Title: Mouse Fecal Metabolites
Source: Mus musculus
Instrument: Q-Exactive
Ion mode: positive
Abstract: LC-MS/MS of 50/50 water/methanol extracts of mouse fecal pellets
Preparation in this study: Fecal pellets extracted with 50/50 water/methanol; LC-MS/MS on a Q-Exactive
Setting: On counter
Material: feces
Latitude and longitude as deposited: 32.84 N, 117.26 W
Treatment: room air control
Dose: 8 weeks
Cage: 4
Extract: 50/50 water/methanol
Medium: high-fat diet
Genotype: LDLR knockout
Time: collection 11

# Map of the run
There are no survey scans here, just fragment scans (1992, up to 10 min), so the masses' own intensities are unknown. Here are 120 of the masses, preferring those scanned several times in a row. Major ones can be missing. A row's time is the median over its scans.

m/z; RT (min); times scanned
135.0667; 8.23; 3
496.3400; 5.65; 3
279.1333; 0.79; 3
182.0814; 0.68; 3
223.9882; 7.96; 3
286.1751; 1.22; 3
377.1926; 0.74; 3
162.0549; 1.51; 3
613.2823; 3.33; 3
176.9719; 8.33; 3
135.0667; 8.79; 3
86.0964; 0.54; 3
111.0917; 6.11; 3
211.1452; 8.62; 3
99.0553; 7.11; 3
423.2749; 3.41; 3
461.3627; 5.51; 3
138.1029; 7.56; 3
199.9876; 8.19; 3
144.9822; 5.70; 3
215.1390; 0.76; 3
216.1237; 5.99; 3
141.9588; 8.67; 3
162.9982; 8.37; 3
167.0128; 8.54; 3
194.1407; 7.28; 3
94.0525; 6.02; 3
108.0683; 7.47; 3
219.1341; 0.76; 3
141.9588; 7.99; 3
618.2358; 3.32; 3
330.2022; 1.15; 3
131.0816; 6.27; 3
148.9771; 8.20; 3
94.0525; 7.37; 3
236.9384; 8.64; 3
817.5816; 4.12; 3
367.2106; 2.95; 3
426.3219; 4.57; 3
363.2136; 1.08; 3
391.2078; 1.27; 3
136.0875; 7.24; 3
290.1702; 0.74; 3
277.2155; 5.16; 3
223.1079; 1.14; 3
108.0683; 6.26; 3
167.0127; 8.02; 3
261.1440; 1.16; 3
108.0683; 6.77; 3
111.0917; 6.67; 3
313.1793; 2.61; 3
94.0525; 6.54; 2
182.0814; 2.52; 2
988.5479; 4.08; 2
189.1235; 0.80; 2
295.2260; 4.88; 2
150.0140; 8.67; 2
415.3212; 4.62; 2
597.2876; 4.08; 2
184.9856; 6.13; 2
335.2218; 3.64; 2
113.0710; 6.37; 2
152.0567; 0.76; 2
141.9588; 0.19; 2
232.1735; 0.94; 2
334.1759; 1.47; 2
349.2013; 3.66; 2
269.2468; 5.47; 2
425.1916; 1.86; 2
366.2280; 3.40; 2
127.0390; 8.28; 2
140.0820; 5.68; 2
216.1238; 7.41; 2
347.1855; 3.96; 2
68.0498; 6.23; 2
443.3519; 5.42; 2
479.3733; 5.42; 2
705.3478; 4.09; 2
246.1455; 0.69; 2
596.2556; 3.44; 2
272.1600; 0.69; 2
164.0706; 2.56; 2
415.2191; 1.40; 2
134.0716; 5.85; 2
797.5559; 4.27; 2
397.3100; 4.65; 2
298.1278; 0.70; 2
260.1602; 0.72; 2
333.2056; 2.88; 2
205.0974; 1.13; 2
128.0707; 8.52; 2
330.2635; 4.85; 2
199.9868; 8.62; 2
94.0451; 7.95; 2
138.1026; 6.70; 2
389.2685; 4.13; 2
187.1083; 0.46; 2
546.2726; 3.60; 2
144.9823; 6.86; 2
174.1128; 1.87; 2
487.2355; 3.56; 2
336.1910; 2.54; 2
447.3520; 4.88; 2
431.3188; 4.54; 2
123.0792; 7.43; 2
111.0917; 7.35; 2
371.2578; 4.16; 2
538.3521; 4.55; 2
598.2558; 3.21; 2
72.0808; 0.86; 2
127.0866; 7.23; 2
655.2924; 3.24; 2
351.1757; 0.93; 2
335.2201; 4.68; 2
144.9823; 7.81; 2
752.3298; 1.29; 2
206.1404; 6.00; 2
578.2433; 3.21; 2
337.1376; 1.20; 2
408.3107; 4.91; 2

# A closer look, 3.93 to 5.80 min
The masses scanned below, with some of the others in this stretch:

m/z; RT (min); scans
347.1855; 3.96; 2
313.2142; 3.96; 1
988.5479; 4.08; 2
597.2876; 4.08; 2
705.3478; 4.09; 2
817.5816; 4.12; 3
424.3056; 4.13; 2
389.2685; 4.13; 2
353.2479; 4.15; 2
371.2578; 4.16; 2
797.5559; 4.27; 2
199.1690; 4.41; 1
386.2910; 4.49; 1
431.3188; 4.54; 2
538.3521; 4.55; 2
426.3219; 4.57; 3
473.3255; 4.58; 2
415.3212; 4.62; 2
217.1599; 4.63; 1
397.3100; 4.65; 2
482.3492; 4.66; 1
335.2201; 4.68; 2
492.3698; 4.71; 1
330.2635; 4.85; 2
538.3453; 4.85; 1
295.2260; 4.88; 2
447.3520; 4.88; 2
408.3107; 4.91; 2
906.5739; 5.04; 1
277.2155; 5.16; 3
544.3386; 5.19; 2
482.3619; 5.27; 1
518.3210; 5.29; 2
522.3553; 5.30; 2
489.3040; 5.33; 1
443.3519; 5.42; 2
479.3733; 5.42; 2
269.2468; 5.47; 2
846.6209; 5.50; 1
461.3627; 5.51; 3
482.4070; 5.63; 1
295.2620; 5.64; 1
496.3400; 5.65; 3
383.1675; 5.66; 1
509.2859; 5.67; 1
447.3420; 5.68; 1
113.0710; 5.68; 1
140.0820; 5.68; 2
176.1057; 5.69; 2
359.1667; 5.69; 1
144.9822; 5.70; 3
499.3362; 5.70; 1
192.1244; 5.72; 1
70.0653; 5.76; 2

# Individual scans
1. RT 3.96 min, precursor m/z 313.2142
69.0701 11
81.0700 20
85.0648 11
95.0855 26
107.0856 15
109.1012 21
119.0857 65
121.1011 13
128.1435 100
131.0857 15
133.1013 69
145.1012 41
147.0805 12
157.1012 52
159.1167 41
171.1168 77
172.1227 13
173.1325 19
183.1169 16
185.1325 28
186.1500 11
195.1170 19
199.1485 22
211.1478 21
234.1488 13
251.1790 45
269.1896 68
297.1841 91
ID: Low-mass fragments fit 173.1325 C13H17+, 171.1168 C13H15+, 159.1167 C12H15+, 157.1012 C12H13+, 145.1012 C11H13+, 133.1013 C10H13+, 131.0857 C10H11+, 128.1435 C8H18N+, 121.1011 C9H13+, 119.0857 C9H11+, 109.1012 C8H13+, 107.0856 C8H11+, 95.0855 C7H11+, 81.0700 C6H9+, 69.0701 C5H9+. Formula: undetermined. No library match.

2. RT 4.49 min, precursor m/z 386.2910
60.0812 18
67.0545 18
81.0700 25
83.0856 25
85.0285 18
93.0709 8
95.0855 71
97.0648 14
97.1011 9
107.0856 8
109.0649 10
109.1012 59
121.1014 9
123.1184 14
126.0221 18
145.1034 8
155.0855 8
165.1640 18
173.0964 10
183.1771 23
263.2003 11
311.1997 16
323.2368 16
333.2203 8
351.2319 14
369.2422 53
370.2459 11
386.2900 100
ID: Tentative composition C21H40NO5+. Confidence 0.76.
Annotated peaks:
- 60.0812: C3H10N+
- 67.0545: C5H7+
- 81.0700: C6H9+
- 83.0856: C6H11+
- 85.0285: C4H5O2+
- 93.0709: C7H9+
- 95.0855: C7H11+
- 97.0648: C6H9O+
- 97.1011: C7H13+
- 107.0856: C8H11+
- 109.0649: C7H9O+
- 109.1012: C8H13+
- 121.1014: C9H13+
- 155.0855: C12H11+
- 165.1640: C12H21+
- 173.0964: C12H13O+
- 386.2900: C21H40NO5+ (precursor)

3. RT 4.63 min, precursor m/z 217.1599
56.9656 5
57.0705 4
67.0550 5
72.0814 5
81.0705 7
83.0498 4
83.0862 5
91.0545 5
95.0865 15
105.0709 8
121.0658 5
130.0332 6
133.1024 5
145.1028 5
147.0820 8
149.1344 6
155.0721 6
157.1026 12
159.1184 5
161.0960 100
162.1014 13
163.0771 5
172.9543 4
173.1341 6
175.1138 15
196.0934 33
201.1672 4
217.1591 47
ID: Tentative composition C15H21O+. This scan alone may not settle the call. Confidence 0.85.
Annotated peaks:
- 67.0550: C5H7+
- 81.0705: C6H9+
- 83.0862: C6H11+
- 91.0545: C7H7+
- 95.0865: C7H11+
- 105.0709: C8H9+
- 121.0658: C8H9O+ loss of C7H12
- 133.1024: C10H13+ loss of C5H8O
- 161.0960: C11H13O+ loss of C4H8
- 217.1591: C15H21O+ (precursor)

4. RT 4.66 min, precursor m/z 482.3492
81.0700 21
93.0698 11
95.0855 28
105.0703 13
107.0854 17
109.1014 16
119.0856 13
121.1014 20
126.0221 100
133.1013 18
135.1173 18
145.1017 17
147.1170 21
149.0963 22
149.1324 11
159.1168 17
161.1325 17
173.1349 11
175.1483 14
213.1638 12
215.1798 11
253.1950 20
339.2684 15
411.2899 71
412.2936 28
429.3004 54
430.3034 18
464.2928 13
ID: Tentative composition C27H48NO6+. Confidence 0.65. Likely class: Steroids and steroid derivatives.
Annotated peaks:
- 81.0700: C6H9+
- 93.0698: C7H9+
- 95.0855: C7H11+
- 105.0703: C8H9+
- 107.0854: C8H11+
- 109.1014: C8H13+
- 119.0856: C9H11+
- 121.1014: C9H13+
- 133.1013: C10H13+
- 135.1173: C10H15+
- 145.1017: C11H13+
- 147.1170: C11H15+
- 149.0963: C10H13O+
- 149.1324: C11H17+
- 159.1168: C12H15+
- 161.1325: C12H17+
- 175.1483: C13H19+
- 213.1638: C16H21+
- 215.1798: C16H23+
- 253.1950: C19H25+
- 339.2684: C24H35O+
- 411.2899: C27H39O3+
- 429.3004: C27H41O4+ loss of 2 H2O + NH3

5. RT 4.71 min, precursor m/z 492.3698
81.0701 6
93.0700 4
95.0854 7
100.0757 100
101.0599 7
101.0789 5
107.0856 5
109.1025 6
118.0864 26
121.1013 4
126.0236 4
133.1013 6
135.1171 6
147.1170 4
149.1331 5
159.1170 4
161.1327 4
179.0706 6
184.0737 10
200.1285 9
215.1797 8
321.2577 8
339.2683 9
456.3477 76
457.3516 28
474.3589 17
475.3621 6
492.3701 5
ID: Likely Val-DCA, CC(C)C(NC(=O)CCC(C)C1CCC2C3CCC4CC(O)CCC4(C)C3CC(O)C12C)C(=O)O or a close isomer (C29H49NO5, [M+H]+). Confidence 0.72. Likely class: Steroids and steroid derivatives.
Annotated peaks:
- 81.0701: C6H9+
- 93.0700: C7H9+
- 95.0854: C7H11+
- 100.0757: C5H10NO+
- 101.0599: C5H9O2+
- 107.0856: C8H11+
- 118.0864: C5H12NO2+
- 121.1013: C9H13+
- 133.1013: C10H13+
- 135.1171: C10H15+
- 147.1170: C11H15+
- 149.1331: C11H17+
- 159.1170: C12H15+
- 161.1327: C12H17+
- 179.0706: C10H11O3+
- 200.1285: C10H18NO3+
- 215.1797: C16H23+
- 456.3477: C29H46NO3+ loss of 2 H2O
- 474.3589: C29H48NO4+ loss of H2O
- 492.3701: C29H50NO5+ (precursor)

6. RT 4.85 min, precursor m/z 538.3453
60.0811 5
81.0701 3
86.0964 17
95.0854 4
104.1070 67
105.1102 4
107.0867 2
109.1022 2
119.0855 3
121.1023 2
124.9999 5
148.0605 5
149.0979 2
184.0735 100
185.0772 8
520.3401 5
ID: Likely the lipid LPC 18:1;O (C26H52NO8P, [M+H]+). Confidence 0.89.
Annotated peaks:
- 60.0811: C3H10N+
- 86.0964: C5H12N+
- 104.1070: C5H14NO+
- 124.9999: C2H6O4P+
- 148.0605: C5H10NO4+
- 184.0735: C5H15NO4P+
- 520.3401: C26H51NO7P+ loss of H2O

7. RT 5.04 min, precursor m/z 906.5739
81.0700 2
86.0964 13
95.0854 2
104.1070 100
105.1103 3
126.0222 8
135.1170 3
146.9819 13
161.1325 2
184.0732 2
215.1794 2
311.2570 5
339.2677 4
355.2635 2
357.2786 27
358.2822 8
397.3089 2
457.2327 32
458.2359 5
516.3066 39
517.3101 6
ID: Low-mass fragments fit 104.1070 C5H14NO+, 86.0964 C5H12N+. Formula: undetermined. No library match.

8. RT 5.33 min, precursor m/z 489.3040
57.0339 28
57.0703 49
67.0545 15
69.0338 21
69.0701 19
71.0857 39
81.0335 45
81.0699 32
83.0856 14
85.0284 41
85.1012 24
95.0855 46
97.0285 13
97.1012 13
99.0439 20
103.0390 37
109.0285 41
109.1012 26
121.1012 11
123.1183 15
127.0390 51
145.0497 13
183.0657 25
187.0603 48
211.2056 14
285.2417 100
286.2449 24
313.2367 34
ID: Low-mass fragments fit 121.1012 C9H13+, 109.1012 C8H13+, 103.0390 C4H7O3+, 97.1012 C7H13+, 95.0855 C7H11+, 85.1012 C6H13+, 85.0284 C4H5O2+, 83.0856 C6H11+, 81.0699 C6H9+, 71.0857 C5H11+, 69.0701 C5H9+, 67.0545 C5H7+, 57.0703 C4H9+, 57.0339 C3H5O+. Formula: undetermined. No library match.

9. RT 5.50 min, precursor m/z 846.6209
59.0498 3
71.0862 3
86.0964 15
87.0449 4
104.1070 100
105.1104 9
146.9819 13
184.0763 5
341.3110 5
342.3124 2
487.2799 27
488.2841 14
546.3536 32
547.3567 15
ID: Low-mass fragments fit 104.1070 C5H14NO+, 86.0964 C5H12N+. Formula: undetermined. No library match.

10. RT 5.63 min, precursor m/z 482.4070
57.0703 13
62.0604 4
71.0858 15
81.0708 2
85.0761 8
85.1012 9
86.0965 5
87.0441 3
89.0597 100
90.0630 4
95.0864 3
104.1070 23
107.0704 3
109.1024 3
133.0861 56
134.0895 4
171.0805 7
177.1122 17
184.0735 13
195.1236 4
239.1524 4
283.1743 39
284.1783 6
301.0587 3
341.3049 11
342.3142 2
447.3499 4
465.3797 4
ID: Tentative composition C25H56NO7+. Confidence 0.84.
Annotated peaks:
- 57.0703: C4H9+
- 71.0858: C5H11+
- 85.1012: C6H13+
- 283.1743: C12H27O7+
- 465.3797: C25H53O7+ loss of NH3

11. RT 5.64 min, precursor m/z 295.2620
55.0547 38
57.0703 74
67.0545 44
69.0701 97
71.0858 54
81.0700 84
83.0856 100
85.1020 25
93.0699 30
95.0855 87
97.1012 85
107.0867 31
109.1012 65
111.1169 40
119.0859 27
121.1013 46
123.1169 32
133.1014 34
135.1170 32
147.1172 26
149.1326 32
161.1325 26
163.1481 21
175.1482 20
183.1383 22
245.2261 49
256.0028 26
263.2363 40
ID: Tentatively the lipid FA 18:1;O methyl ester (C19H36O3, [M+H-H2O]+). Confidence 0.66.
Annotated peaks:
- 55.0547: C4H7+
- 57.0703: C4H9+
- 67.0545: C5H7+
- 69.0701: C5H9+
- 71.0858: C5H11+
- 81.0700: C6H9+
- 83.0856: C6H11+
- 85.1020: C6H13+
- 93.0699: C7H9+
- 95.0855: C7H11+
- 97.1012: C7H13+
- 107.0867: C8H11+
- 109.1012: C8H13+
- 111.1169: C8H15+
- 119.0859: C9H11+
- 121.1013: C9H13+
- 123.1169: C9H15+
- 133.1014: C10H13+
- 135.1170: C10H15+
- 147.1172: C11H15+
- 149.1326: C11H17+
- 161.1325: C12H17+
- 163.1481: C12H19+
- 183.1383: C11H19O2+
- 245.2261: C18H29+
- 263.2363: C18H31O+ loss of CH4O

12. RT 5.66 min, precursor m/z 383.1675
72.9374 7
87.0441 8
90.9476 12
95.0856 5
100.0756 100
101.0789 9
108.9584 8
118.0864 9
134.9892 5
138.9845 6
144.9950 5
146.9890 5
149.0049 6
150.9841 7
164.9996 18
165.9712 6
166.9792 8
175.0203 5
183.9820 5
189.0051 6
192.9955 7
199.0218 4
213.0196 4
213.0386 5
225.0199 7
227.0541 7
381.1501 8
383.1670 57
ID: Reads as iron adduct ion (FeC14H35N2O4S+). This scan alone may not settle the call. Confidence 0.73.

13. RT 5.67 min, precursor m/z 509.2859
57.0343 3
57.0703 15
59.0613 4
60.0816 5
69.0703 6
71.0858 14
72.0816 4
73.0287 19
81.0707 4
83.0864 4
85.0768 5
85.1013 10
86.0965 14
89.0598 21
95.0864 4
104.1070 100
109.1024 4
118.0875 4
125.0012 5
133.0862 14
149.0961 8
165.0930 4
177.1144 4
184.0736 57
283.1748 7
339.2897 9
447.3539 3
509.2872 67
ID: Low-mass fragments fit 104.1070 C5H14NO+, 89.0598 C4H9O2+, 86.0965 C5H12N+, 85.1013 C6H13+, 73.0287 C3H5O2+, 71.0858 C5H11+, 69.0703 C5H9+, 57.0703 C4H9+. Formula candidates: C26H41N2O8+ 0.16. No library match.

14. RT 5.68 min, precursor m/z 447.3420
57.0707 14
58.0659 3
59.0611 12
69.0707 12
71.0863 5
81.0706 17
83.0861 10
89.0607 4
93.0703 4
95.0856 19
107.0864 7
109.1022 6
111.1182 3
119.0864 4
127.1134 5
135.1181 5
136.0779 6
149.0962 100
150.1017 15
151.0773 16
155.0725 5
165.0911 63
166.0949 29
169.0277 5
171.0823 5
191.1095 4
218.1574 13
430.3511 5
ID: Low-mass fragments fit 109.1022 C8H13+, 107.0864 C8H11+, 95.0856 C7H11+, 83.0861 C6H11+, 81.0706 C6H9+, 71.0863 C5H11+, 69.0707 C5H9+, 59.0611 C2H7N2+, 57.0707 C4H9+. Formula candidates: C23H47N2O6+ 0.31. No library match.

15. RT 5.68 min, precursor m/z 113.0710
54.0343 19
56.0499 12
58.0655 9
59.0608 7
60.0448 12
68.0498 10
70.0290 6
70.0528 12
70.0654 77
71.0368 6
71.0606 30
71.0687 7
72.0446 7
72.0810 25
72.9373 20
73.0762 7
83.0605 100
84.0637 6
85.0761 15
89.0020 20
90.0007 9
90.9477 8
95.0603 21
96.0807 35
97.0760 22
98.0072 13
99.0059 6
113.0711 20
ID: Likely formula C5H8N2O ([M+H]+, ion C5H9N2O+). Confidence 0.77.
Annotated peaks:
- 54.0343: C3H4N+ loss of C2H5NO
- 56.0499: C3H6N+ loss of C2H3NO
- 58.0655: C3H8N+ loss of C2HNO
- 59.0608: C2H7N2+ loss of C3H2O
- 60.0448: C2H6NO+ loss of C3H3N
- 68.0498: C4H6N+ loss of CH3NO
- 70.0290: C3H4NO+ loss of C2H5N
- 70.0654: C4H8N+ loss of HNCO
- 71.0606: C3H7N2+ loss of C2H2O
- 72.0446: C3H6NO+ loss of C2H3N
- 83.0605: C4H7N2+ loss of CH2O
- 85.0761: C4H9N2+ loss of CO
- 95.0603: C5H7N2+ loss of H2O
- 113.0711: C5H9N2O+ (precursor)

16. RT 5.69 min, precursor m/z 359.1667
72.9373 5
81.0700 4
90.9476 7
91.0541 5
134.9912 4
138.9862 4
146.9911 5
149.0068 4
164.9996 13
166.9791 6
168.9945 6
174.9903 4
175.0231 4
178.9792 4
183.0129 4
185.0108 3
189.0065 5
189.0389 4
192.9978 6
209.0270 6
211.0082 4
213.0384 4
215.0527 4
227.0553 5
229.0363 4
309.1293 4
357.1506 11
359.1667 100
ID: Reads as iron adduct ion (FeC17H34NOCl+). Confidence 0.74.

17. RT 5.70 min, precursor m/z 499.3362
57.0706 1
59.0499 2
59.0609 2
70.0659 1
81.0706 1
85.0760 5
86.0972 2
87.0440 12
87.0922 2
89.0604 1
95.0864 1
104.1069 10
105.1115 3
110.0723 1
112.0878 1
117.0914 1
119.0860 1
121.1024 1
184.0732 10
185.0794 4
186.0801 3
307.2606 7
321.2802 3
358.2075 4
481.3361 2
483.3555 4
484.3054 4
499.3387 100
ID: Low-mass fragments fit 121.1024 C9H13+, 119.0860 C9H11+, 104.1069 C5H14NO+, 95.0864 C7H11+, 89.0604 C4H9O2+, 87.0922 C4H11N2+, 87.0440 C4H7O2+, 86.0972 C5H12N+, 85.0760 C4H9N2+, 81.0706 C6H9+, 70.0659 C4H8N+, 59.0609 C2H7N2+, 59.0499 C3H7O+, 57.0706 C4H9+. Formula: undetermined. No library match.

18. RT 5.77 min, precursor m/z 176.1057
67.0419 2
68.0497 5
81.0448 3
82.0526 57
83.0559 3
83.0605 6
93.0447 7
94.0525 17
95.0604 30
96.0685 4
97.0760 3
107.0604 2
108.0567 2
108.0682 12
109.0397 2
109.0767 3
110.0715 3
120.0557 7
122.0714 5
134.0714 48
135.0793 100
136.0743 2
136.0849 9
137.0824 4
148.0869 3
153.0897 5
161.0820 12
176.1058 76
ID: Tentative composition C11H14NO+. This spectrum alone may not be enough to confirm it.

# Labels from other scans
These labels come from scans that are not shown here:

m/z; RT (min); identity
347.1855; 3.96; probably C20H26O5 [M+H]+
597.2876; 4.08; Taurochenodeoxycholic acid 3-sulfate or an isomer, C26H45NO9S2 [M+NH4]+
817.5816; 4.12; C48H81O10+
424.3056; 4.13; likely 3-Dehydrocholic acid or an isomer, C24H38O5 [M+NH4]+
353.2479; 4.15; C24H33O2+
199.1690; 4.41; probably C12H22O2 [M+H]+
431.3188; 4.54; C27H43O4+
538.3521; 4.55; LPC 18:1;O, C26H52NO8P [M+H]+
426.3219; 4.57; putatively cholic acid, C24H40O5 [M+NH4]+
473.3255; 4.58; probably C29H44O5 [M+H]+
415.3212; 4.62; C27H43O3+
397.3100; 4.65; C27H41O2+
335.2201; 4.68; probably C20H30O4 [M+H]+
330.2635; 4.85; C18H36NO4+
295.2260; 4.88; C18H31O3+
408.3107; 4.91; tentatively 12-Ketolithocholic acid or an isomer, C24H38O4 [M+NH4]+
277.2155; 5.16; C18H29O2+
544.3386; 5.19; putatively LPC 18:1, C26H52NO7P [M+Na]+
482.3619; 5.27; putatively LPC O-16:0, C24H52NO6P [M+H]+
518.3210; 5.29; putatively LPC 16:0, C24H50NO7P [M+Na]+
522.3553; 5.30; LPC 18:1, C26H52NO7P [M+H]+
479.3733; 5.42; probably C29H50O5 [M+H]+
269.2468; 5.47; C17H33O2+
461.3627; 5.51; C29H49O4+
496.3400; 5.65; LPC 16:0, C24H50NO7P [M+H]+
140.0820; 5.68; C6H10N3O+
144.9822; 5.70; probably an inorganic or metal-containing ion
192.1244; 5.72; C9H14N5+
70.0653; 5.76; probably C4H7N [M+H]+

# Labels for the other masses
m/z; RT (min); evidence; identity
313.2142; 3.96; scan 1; unlabelled
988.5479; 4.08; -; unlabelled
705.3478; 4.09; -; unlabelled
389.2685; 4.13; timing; probably [M+H-H2O]+ of the molecule that gives 424.3056 (likely 3-Dehydrocholic acid or an isomer)
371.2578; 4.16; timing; probably [M+H-2H2O]+ of the molecule that gives 424.3056 (likely 3-Dehydrocholic acid or an isomer)
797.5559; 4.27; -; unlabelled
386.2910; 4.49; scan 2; tentatively C21H40NO5+
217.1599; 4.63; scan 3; tentatively C15H21O+
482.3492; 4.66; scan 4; tentatively C27H48NO6+
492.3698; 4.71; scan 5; likely Val-DCA or an isomer, C29H49NO5 [M+H]+
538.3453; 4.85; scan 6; likely LPC 18:1;O, C26H52NO8P [M+H]+
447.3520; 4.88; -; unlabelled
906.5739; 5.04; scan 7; unlabelled
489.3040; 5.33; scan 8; unlabelled
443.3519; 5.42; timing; probably [M+H-2H2O]+ of the molecule that gives 479.3733 (C29H50O5)
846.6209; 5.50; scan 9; unlabelled
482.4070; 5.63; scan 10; tentatively C25H56NO7+
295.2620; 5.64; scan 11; tentatively FA 18:1;O methyl ester, C19H36O3 [M+H-H2O]+
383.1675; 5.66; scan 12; probably an iron adduct ion
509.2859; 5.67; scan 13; unlabelled
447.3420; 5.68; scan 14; unlabelled
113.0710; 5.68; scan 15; probably C5H8N2O [M+H]+
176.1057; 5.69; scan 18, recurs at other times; tentatively C11H14NO+ (perhaps background, or a peak's tail)
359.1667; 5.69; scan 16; probably an iron adduct ion
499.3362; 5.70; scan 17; unlabelled

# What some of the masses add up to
- At 4.13 min, 3 masses probably come from one molecule, likely 3-Dehydrocholic acid or an isomer (C24H38O5): 424.3056 [M+NH4]+, 389.2685 [M+H-H2O]+ and 371.2578 [M+H-2H2O]+.
- At 5.42 min, 2 masses probably come from one molecule, C29H50O5: 479.3733 [M+H]+ and 443.3519 [M+H-2H2O]+.